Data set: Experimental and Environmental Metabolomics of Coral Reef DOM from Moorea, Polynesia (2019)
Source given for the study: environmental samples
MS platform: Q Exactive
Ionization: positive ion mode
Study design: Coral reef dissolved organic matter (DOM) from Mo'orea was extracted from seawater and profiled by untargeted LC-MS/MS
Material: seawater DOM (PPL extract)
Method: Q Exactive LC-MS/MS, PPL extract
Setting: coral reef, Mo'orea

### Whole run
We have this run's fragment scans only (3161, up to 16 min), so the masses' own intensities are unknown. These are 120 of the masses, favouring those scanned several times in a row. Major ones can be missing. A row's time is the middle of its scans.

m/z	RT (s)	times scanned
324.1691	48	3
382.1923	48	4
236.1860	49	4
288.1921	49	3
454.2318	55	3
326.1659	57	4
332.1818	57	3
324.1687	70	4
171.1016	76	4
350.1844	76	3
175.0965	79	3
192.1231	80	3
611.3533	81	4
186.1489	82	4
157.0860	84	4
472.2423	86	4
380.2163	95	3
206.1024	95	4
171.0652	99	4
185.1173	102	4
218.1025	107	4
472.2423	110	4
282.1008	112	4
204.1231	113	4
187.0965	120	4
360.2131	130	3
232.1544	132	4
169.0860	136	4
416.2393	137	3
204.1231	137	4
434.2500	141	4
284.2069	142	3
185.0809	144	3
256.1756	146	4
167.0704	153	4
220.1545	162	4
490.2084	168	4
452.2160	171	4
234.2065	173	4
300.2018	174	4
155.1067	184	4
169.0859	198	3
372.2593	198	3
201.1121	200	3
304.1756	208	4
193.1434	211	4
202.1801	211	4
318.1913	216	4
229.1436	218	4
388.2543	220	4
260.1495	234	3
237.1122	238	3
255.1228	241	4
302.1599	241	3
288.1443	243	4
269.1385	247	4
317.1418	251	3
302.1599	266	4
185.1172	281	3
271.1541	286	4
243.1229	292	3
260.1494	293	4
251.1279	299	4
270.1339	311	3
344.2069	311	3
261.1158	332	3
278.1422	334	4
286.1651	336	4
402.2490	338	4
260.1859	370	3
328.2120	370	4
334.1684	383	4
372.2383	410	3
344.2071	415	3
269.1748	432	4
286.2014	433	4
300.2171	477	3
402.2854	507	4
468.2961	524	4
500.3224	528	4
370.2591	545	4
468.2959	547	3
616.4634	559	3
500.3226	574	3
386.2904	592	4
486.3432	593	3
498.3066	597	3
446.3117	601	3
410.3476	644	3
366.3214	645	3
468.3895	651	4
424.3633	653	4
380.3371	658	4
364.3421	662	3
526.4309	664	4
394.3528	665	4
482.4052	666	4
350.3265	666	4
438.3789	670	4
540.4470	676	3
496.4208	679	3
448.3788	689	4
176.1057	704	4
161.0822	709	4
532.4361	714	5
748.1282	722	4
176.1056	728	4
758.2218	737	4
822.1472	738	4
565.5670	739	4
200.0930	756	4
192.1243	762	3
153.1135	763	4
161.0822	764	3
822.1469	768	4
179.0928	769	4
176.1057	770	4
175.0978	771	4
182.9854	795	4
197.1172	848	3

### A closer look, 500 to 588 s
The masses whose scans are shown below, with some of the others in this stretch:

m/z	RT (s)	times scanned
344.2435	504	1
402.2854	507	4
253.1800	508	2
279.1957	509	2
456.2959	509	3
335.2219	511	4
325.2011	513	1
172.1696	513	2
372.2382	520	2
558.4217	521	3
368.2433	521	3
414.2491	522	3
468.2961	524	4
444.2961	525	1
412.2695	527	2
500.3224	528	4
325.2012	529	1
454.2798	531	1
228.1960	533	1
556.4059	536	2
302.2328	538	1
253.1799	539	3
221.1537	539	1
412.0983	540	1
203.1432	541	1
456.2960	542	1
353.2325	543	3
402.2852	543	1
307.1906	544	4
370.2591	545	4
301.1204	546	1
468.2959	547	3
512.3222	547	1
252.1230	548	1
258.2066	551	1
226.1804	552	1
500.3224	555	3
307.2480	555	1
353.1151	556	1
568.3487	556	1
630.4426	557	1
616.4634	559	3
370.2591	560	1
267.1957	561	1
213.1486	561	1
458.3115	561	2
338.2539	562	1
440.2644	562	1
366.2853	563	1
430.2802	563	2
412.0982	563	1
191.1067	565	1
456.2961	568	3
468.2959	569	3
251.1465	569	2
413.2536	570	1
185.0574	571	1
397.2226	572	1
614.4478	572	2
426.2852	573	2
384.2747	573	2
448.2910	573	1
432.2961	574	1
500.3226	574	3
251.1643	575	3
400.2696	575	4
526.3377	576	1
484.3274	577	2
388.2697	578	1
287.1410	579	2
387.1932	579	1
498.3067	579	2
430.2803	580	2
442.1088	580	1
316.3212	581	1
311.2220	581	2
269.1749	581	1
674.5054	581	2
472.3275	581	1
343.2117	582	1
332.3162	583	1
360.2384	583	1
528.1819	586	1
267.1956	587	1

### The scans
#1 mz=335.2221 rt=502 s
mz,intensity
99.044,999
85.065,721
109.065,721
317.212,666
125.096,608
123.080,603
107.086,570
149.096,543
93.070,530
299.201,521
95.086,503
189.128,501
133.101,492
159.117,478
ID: Ion formula C20H31O4+; adduct and structure open. Estimated probability 1.00.
Assigned peaks:
85.065 = C5H9O+
93.070 = C7H9+
95.086 = C7H11+
99.044 = C5H7O2+
107.086 = C8H11+
109.065 = C7H9O+
125.096 = C8H13O+
159.117 = C12H15+
189.128 = C13H17O+
299.201 = C20H27O2+
317.212 = C20H29O3+

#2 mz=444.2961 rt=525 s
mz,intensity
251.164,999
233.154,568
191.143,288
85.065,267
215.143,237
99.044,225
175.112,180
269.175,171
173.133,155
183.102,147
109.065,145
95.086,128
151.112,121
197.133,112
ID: C23H42NO7+; most likely C23H38O7 as [M+NH4]+. No structure assigned. Estimated probability 0.87.
Assigned peaks:
85.065 = C5H9O+
95.086 = C7H11+
99.044 = C5H7O2+
109.065 = C7H9O+
151.112 = C10H15O+
173.133 = C13H17+
175.112 = C12H15O+
183.102 = C10H15O3+
191.143 = C13H19O+
197.133 = C15H17+
215.143 = C15H19O+
233.154 = C15H21O2+
251.164 = C15H23O3+
269.175 = C15H25O4+

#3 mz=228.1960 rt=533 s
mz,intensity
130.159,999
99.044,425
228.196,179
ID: C13H26NO2+; most likely C13H25NO2 as [M+H]+. No structure assigned. Estimated probability 0.90.
Structure candidates for C13H25NO2 [M+H]+, most likely first:
N-octyl-4-oxopentanamide, CCCCCCCCNC(=O)CCC(C)=O: 0.35
none of these: 0.65
Assigned peaks:
99.044 = C5H7O2+
130.159 = C8H20N+
228.196 = precursor

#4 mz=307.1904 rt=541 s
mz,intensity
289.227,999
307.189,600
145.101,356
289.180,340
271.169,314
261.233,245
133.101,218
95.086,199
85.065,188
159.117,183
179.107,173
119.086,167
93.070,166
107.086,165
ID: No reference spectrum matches. Formula: undetermined. Neutral losses: H2O to 289.180, 2 H2O to 271.169. Small ions: 159.117 C12H15+, 119.086 C9H11+, 107.086 C8H11+, 95.086 C7H11+, 93.070 C7H9+, 85.065 C5H9O+.

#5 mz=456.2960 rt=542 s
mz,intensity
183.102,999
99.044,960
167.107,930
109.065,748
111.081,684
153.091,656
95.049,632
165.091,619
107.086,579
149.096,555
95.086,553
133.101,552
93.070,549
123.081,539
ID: C24H42NO7+; most likely C24H38O7 as [M+NH4]+. No structure assigned. Estimated probability 0.90.
Assigned peaks:
93.070 = C7H9+
95.049 = C6H7O+
95.086 = C7H11+
99.044 = C5H7O2+
107.086 = C8H11+
109.065 = C7H9O+
111.081 = C7H11O+
153.091 = C9H13O2+
165.091 = C10H13O2+
167.107 = C10H15O2+
183.102 = C10H15O3+

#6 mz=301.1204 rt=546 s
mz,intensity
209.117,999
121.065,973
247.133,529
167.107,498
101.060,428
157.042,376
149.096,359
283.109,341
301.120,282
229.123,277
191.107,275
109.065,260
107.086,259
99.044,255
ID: Tentative composition C15H22ClO4+. Estimated probability 0.52.
Assigned peaks:
99.044 = C5H7O2+
101.060 = C5H9O2+
107.086 = C8H11+
109.065 = C7H9O+
121.065 = C8H9O+
157.042 = C8H10ClO+
167.107 = C10H15O2+
191.107 = C12H15O2+
209.117 = C12H17O3+
229.123 = C15H17O2+
247.133 = C15H19O3+
283.109 = C15H20ClO3+
301.120 = precursor

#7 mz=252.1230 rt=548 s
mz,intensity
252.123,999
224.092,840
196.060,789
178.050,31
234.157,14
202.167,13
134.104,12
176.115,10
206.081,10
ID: Likely CCOC(=O)c1cc(C(=O)OCC)c(C)nc1C (C13H17NO4, [M+H]+). Estimated probability 0.73. Class: Pyridines and derivatives.
Structure candidates for C13H17NO4 [M+H]+, most likely first:
CCOC(=O)c1cc(C(=O)OCC)c(C)nc1C: 0.73
diethyl 2-ethylpyridine-3,5-dicarboxylate, CCOC(=O)c1cnc(CC)c(C(=O)OCC)c1: 0.08
none of these: 0.19
Assigned peaks:
196.060 = C9H10NO4+
224.092 = C11H14NO4+
252.123 = precursor

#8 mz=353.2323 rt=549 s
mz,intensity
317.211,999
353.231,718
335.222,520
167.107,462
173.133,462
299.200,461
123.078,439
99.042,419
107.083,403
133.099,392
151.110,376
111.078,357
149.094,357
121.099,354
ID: Ion formula C20H33O5+; adduct and structure open. A better scan would help confirm this. Much of the strong signal is not assigned to this ion.

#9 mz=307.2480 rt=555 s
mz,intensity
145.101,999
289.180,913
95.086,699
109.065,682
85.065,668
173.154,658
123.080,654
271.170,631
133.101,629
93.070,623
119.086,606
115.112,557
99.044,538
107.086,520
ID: C16H35O5+; most likely C16H34O5 as [M+H]+. No structure assigned. A better scan would help confirm this. Estimated probability 0.91.
Structure candidates for C16H34O5 [M+H]+, most likely first:
CCCCOCC(C)OCC(C)OCC(C)OCC(C)O: 0.08
2-[2-[2-(2-butoxypropoxy)propoxy]propoxy]propan-1-ol, CCCCOC(C)COC(C)COC(C)COC(C)CO: 0.03
none of these: 0.89
Assigned peaks:
85.065 = C5H9O+
93.070 = C7H9+
95.086 = C7H11+
99.044 = C5H7O2+
107.086 = C8H11+
109.065 = C7H9O+
115.112 = C7H15O+
119.086 = C9H11+
173.154 = C10H21O2+

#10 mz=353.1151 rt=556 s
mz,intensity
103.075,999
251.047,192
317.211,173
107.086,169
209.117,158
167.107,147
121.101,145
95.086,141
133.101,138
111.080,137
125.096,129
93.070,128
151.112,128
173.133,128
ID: Tentative composition C17H22O6P+. Estimated probability 0.72. Class: Organic phosphoric acids and derivatives. A better scan would help confirm this.
Structure candidates for C17H21O6P [M+H]+, most likely first:
COCCOCCOP(=O)(Oc1ccccc1)Oc1ccccc1 (in silico): 0.12
none of these: 0.88
Assigned peaks:
93.070 = C7H9+
95.086 = C7H11+
103.075 = C5H11O2+
107.086 = C8H11+
111.080 = C7H11O+
125.096 = C8H13O+
151.112 = C10H15O+
167.107 = C10H15O2+
173.133 = C13H17+
209.117 = C12H17O3+
251.047 = C12H12O4P+

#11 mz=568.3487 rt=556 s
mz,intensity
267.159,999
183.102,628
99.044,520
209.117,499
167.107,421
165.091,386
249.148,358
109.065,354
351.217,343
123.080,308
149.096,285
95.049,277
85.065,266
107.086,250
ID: C30H50NO9+; most likely C30H46O9 as [M+NH4]+. No structure assigned. Estimated probability 0.80.
Assigned peaks:
85.065 = C5H9O+
95.049 = C6H7O+
99.044 = C5H7O2+
107.086 = C8H11+
109.065 = C7H9O+
165.091 = C10H13O2+
167.107 = C10H15O2+
183.102 = C10H15O3+
209.117 = C12H17O3+
249.148 = C15H21O3+
267.159 = C15H23O4+
351.217 = C20H31O5+

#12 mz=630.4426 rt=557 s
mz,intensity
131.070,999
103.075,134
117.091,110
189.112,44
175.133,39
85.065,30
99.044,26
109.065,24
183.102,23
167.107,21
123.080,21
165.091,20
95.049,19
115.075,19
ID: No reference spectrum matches. Candidate ion formulas, none certain: C30H64NO12+ 0.30. Small ions: 131.070 C6H11O3+, 117.091 C6H13O2+, 103.075 C5H11O2+.

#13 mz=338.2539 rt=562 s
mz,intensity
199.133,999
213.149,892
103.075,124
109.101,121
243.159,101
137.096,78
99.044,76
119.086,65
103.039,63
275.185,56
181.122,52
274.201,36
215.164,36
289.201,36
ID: C16H36NO6+; most likely C16H32O6 as [M+NH4]+. No structure assigned. Much of the strong signal is not assigned to this ion.

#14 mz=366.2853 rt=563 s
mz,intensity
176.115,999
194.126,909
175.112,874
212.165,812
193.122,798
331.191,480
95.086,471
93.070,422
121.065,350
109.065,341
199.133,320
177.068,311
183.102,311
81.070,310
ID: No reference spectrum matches. Formula: undetermined. Small ions: 121.065 C8H9O+, 109.065 C7H9O+, 95.086 C7H11+, 93.070 C7H9+, 81.070 C6H9+.

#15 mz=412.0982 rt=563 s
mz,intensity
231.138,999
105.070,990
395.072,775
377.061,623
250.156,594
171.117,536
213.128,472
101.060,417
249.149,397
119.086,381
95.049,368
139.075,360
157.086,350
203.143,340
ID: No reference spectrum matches. Candidate ion formulas, none certain: C19H23ClNO5S+ 0.11. Neutral losses: NH3 to 395.072, H2O + NH3 to 377.061. Small ions: 171.117 C13H15+, 157.086 C8H13O3+, 119.086 C9H11+, 105.070 C8H9+, 101.060 C5H9O2+, 95.049 C6H7O+.

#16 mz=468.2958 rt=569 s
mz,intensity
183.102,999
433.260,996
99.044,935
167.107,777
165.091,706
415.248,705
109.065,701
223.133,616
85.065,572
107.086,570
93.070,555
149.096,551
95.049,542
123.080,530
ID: C25H42NO7+; most likely C25H38O7 as [M+NH4]+. No structure assigned. Estimated probability 0.88.
Assigned peaks:
85.065 = C5H9O+
93.070 = C7H9+
95.049 = C6H7O+
99.044 = C5H7O2+
107.086 = C8H11+
109.065 = C7H9O+
165.091 = C10H13O2+
167.107 = C10H15O2+
183.102 = C10H15O3+
223.133 = C13H19O3+
415.248 = C25H35O5+
433.260 = C25H37O6+

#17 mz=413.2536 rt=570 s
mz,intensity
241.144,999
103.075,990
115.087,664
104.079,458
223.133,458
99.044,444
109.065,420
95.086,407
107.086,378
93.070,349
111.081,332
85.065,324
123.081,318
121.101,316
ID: C22H37O7+; most likely C22H36O7 as [M+H]+. No structure assigned. Estimated probability 0.81.
Assigned peaks:
85.065 = C5H9O+
93.070 = C7H9+
95.086 = C7H11+
99.044 = C5H7O2+
103.075 = C5H11O2+
107.086 = C8H11+
109.065 = C7H9O+
111.081 = C7H11O+
223.133 = C13H19O3+
241.144 = C13H21O4+

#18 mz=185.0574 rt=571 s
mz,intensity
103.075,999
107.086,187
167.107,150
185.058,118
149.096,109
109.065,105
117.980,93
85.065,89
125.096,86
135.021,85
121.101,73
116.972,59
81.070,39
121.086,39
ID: Ion formula C10H10NaO2+; adduct and structure open. Another ion of the same compound would help confirm this. Much of the strong signal is not assigned to this ion.

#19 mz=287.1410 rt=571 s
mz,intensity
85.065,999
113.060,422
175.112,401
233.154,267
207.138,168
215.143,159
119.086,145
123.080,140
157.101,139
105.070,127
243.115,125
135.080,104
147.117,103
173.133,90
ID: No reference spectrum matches. Candidate ion formulas, none certain: C14H24O4P+ 0.44; C15H24ClO3+ 0.11. Small ions: 173.133 C13H17+, 157.101 C12H13+, 147.117 C11H15+, 119.086 C9H11+, 113.060 C6H9O2+, 105.070 C8H9+, 85.065 C5H9O+.

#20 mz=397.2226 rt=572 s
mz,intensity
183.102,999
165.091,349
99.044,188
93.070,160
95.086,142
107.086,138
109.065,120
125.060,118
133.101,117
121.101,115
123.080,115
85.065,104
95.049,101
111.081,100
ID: C21H33O7+; most likely C21H32O7 as [M+H]+. No structure assigned. Estimated probability 0.72.
Assigned peaks:
85.065 = C5H9O+
93.070 = C7H9+
95.049 = C6H7O+
95.086 = C7H11+
99.044 = C5H7O2+
107.086 = C8H11+
109.065 = C7H9O+
111.081 = C7H11O+
125.060 = C7H9O2+
165.091 = C10H13O2+
183.102 = C10H15O3+

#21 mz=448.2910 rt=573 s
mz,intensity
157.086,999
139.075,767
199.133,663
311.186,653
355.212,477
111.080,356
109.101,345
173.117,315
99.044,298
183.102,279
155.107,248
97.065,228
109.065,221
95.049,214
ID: C22H42NO8+; most likely C22H38O8 as [M+NH4]+. No structure assigned. Estimated probability 0.87.
Assigned peaks:
95.049 = C6H7O+
97.065 = C6H9O+
99.044 = C5H7O2+
109.065 = C7H9O+
109.101 = C8H13+
111.080 = C7H11O+
139.075 = C8H11O2+
155.107 = C9H15O2+
157.086 = C8H13O3+
173.117 = C9H17O3+
183.102 = C10H15O3+
199.133 = C11H19O3+
355.212 = C19H31O6+

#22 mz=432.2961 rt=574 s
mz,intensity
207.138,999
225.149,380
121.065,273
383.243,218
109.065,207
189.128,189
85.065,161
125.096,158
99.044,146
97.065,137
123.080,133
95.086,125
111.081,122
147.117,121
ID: C22H42NO7+; most likely C22H38O7 as [M+NH4]+. No structure assigned. Estimated probability 0.84.
Assigned peaks:
85.065 = C5H9O+
95.086 = C7H11+
97.065 = C6H9O+
99.044 = C5H7O2+
109.065 = C7H9O+
111.081 = C7H11O+
121.065 = C8H9O+
125.096 = C8H13O+
147.117 = C11H15+
189.128 = C13H17O+
207.138 = C13H19O2+
225.149 = C13H21O3+
383.243 = C21H35O6+

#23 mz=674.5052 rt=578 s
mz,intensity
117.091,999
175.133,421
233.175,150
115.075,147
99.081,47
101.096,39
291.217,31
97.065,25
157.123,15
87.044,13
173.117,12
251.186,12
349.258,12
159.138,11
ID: Likely PPG (11), CC(O)COC(C)COC(C)COC(C)COC(C)COC(C)COC(C)COC(C)COC(C)COC(C)COC(C)CO (C33H68O12, [M+NH4]+). Estimated probability 0.71. Class: Organooxygen compounds.
Structure candidates for C33H68O12 [M+NH4]+, most likely first:
PPG (11), CC(O)COC(C)COC(C)COC(C)COC(C)COC(C)COC(C)COC(C)COC(C)COC(C)COC(C)CO: 0.71
none of these: 0.29
Assigned peaks:
99.081 = C6H11O+
115.075 = C6H11O2+
117.091 = C6H13O2+
175.133 = C9H19O3+
233.175 = C12H25O4+

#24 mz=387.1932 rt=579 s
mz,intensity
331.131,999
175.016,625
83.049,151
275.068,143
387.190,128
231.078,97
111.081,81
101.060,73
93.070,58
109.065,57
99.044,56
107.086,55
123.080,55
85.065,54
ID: Tentative composition C21H27N2O5+.

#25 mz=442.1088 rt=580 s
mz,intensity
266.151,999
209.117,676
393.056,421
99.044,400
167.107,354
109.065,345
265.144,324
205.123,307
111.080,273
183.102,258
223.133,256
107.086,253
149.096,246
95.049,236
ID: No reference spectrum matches. Candidate ion formulas, none certain: C13H26NNaO12P+ 0.11. Small ions: 167.107 C10H15O2+, 111.080 C7H11O+, 109.065 C7H9O+, 107.086 C8H11+, 99.044 C5H7O2+, 95.049 C6H7O+.

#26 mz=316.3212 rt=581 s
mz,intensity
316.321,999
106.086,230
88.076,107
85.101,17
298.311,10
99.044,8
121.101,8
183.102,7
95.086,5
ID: Ion formula C19H42NO2+; adduct and structure open. Estimated probability 1.00.
Assigned peaks:
85.101 = C6H13+
298.311 = C19H40NO+
316.321 = precursor

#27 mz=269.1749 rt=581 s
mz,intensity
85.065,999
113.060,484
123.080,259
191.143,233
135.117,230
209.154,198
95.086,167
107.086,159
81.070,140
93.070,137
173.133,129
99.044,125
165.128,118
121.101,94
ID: Ion formula C15H25O4+; adduct and structure open. Estimated probability 0.99.
Assigned peaks:
81.070 = C6H9+
85.065 = C5H9O+
93.070 = C7H9+
95.086 = C7H11+
99.044 = C5H7O2+
107.086 = C8H11+
113.060 = C6H9O2+
135.117 = C10H15+
165.128 = C11H17O+
173.133 = C13H17+
191.143 = C13H19O+
209.154 = C13H21O2+

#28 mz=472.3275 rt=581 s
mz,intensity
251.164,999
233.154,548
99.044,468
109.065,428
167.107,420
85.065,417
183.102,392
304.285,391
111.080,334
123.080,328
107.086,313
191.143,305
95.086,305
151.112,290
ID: Ion formula C25H46NO7+; adduct and structure open. Estimated probability 0.98.
Assigned peaks:
85.065 = C5H9O+
95.086 = C7H11+
99.044 = C5H7O2+
107.086 = C8H11+
109.065 = C7H9O+
111.080 = C7H11O+
151.112 = C10H15O+
167.107 = C10H15O2+
183.102 = C10H15O3+
191.143 = C13H19O+
233.154 = C15H21O2+
251.164 = C15H23O3+
304.285 = C17H38NO3+

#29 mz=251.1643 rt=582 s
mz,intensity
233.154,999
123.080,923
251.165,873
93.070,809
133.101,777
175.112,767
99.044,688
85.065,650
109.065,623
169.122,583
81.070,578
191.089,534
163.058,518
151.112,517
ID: Ion formula C15H23O3+; adduct and structure open. Estimated probability 1.00.
Assigned peaks:
81.070 = C6H9+
85.065 = C5H9O+
93.070 = C7H9+
99.044 = C5H7O2+
109.065 = C7H9O+
151.112 = C10H15O+
169.122 = C10H17O2+
175.112 = C12H15O+
233.154 = C15H21O2+
251.165 = precursor

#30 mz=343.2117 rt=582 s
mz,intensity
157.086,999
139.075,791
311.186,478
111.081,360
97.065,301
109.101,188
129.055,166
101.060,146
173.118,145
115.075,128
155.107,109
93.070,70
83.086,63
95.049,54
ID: Ion formula C18H31O6+; adduct and structure open. Estimated probability 0.99.
Assigned peaks:
83.086 = C6H11+
93.070 = C7H9+
95.049 = C6H7O+
97.065 = C6H9O+
101.060 = C5H9O2+
109.101 = C8H13+
111.081 = C7H11O+
115.075 = C6H11O2+
129.055 = C6H9O3+
139.075 = C8H11O2+
155.107 = C9H15O2+
157.086 = C8H13O3+
173.118 = C9H17O3+
311.186 = C17H27O5+

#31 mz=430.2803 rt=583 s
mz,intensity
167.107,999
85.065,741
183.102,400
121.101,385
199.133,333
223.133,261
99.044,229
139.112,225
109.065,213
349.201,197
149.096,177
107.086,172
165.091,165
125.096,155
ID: Ion formula C22H40NO7+; adduct and structure open. Estimated probability 0.91.
Assigned peaks:
85.065 = C5H9O+
99.044 = C5H7O2+
107.086 = C8H11+
109.065 = C7H9O+
125.096 = C8H13O+
139.112 = C9H15O+
165.091 = C10H13O2+
167.107 = C10H15O2+
183.102 = C10H15O3+
199.133 = C11H19O3+
223.133 = C13H19O3+
349.201 = C20H29O5+

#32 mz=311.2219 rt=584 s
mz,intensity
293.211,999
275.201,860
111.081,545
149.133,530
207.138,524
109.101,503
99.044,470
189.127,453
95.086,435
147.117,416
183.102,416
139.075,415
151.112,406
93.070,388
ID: Ion formula C18H31O4+; adduct and structure open. Estimated probability 1.00.
Assigned peaks:
93.070 = C7H9+
95.086 = C7H11+
99.044 = C5H7O2+
109.101 = C8H13+
111.081 = C7H11O+
139.075 = C8H11O2+
147.117 = C11H15+
149.133 = C11H17+
151.112 = C10H15O+
183.102 = C10H15O3+
207.138 = C13H19O2+
275.201 = C18H27O2+
293.211 = C18H29O3+

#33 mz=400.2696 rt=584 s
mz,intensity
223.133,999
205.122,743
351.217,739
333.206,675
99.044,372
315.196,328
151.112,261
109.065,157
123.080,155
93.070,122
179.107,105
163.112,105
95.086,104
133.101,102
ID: Ion formula C21H38NO6+; adduct and structure open. Estimated probability 0.97.
Assigned peaks:
93.070 = C7H9+
95.086 = C7H11+
99.044 = C5H7O2+
109.065 = C7H9O+
151.112 = C10H15O+
163.112 = C11H15O+
179.107 = C11H15O2+
205.122 = C13H17O2+
223.133 = C13H19O3+
315.196 = C20H27O3+
333.206 = C20H29O4+
351.217 = C20H31O5+

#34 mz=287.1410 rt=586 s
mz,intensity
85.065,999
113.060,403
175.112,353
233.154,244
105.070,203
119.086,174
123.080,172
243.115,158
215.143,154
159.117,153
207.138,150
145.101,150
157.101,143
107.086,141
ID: Ion formula C16H24KO2+; adduct and structure open. Another ion of the same compound would help confirm this. Estimated probability 0.92.
Assigned peaks:
85.065 = C5H9O+
105.070 = C8H9+
107.086 = C8H11+
113.060 = C6H9O2+
119.086 = C9H11+
157.101 = C12H13+
159.117 = C12H15+
175.112 = C12H15O+
207.138 = C13H19O2+
215.143 = C15H19O+
233.154 = C15H21O2+
243.115 = C14H20KO+

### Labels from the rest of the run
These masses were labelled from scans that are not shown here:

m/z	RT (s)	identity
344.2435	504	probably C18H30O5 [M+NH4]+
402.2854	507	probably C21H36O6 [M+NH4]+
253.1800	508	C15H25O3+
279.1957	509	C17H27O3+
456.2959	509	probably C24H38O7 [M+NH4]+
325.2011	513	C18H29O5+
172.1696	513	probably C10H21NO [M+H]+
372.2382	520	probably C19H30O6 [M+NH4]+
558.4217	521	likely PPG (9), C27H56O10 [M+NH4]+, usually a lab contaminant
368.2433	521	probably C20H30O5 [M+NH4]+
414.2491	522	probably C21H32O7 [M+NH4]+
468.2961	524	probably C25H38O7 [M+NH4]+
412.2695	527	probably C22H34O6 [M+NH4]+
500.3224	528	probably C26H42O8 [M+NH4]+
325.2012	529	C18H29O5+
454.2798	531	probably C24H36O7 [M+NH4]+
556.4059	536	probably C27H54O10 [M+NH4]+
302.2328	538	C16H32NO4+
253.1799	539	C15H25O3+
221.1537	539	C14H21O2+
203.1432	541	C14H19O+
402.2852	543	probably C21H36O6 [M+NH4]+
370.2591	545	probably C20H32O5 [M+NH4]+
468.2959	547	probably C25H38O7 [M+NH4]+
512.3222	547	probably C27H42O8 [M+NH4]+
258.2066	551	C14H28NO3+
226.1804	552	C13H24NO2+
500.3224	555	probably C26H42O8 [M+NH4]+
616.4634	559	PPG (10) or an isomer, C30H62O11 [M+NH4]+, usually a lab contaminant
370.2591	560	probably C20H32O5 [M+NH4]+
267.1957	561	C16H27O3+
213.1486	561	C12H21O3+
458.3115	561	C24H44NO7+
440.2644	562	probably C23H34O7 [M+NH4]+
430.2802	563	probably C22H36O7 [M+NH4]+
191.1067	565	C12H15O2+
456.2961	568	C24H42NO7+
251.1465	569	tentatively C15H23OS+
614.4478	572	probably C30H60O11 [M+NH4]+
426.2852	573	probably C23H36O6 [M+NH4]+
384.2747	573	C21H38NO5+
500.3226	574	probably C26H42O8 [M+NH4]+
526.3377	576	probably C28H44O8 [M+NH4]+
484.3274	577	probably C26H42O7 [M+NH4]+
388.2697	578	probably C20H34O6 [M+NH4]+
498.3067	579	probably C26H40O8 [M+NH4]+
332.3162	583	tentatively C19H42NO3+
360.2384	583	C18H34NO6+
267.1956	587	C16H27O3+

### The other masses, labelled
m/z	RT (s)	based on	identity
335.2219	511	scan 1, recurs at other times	C20H31O4+ (perhaps background, or a peak's tail)
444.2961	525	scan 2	probably C23H38O7 [M+NH4]+
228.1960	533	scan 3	probably C13H25NO2 [M+H]+
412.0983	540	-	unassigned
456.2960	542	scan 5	probably C24H38O7 [M+NH4]+
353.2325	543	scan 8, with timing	probably [M+H]+ of the molecule that gives 370.2591 (C20H32O5)
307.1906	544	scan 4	unassigned
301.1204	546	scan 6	tentatively C15H22ClO4+
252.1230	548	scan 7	likely CCOC(=O)c1cc(C(=O)OCC)c(C)nc1C, C13H17NO4 [M+H]+
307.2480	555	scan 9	probably C16H34O5 [M+H]+
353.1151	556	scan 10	tentatively C17H22O6P+
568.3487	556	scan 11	probably C30H46O9 [M+NH4]+
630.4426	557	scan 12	unassigned
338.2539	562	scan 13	probably C16H32O6 [M+NH4]+ (the spectrum may be mixed)
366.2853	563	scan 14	unassigned
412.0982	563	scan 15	unassigned
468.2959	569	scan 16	probably C25H38O7 [M+NH4]+
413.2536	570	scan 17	probably C22H36O7 [M+H]+
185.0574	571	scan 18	probably C10H10NaO2+ (the spectrum may be mixed)
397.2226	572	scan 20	probably C21H32O7 [M+H]+
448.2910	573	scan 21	probably C22H38O8 [M+NH4]+
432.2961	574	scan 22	probably C22H38O7 [M+NH4]+
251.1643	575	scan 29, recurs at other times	C15H23O3+ (perhaps background, or a peak's tail)
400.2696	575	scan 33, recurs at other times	C21H38NO6+ (perhaps background, or a peak's tail)
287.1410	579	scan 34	probably C16H24KO2+
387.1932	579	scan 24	tentatively C21H27N2O5+
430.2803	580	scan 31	C22H40NO7+
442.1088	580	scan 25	unassigned
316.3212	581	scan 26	C19H42NO2+
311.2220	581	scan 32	C18H31O4+
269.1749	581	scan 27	C15H25O4+
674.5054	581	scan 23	likely PPG (11), C33H68O12 [M+NH4]+, usually a lab contaminant
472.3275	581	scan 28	C25H46NO7+
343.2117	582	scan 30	C18H31O6+
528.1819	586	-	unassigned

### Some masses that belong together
- At 545 s, 2 masses probably come from one molecule, C20H32O5: 370.2591 [M+NH4]+ and 353.2325 [M+H]+.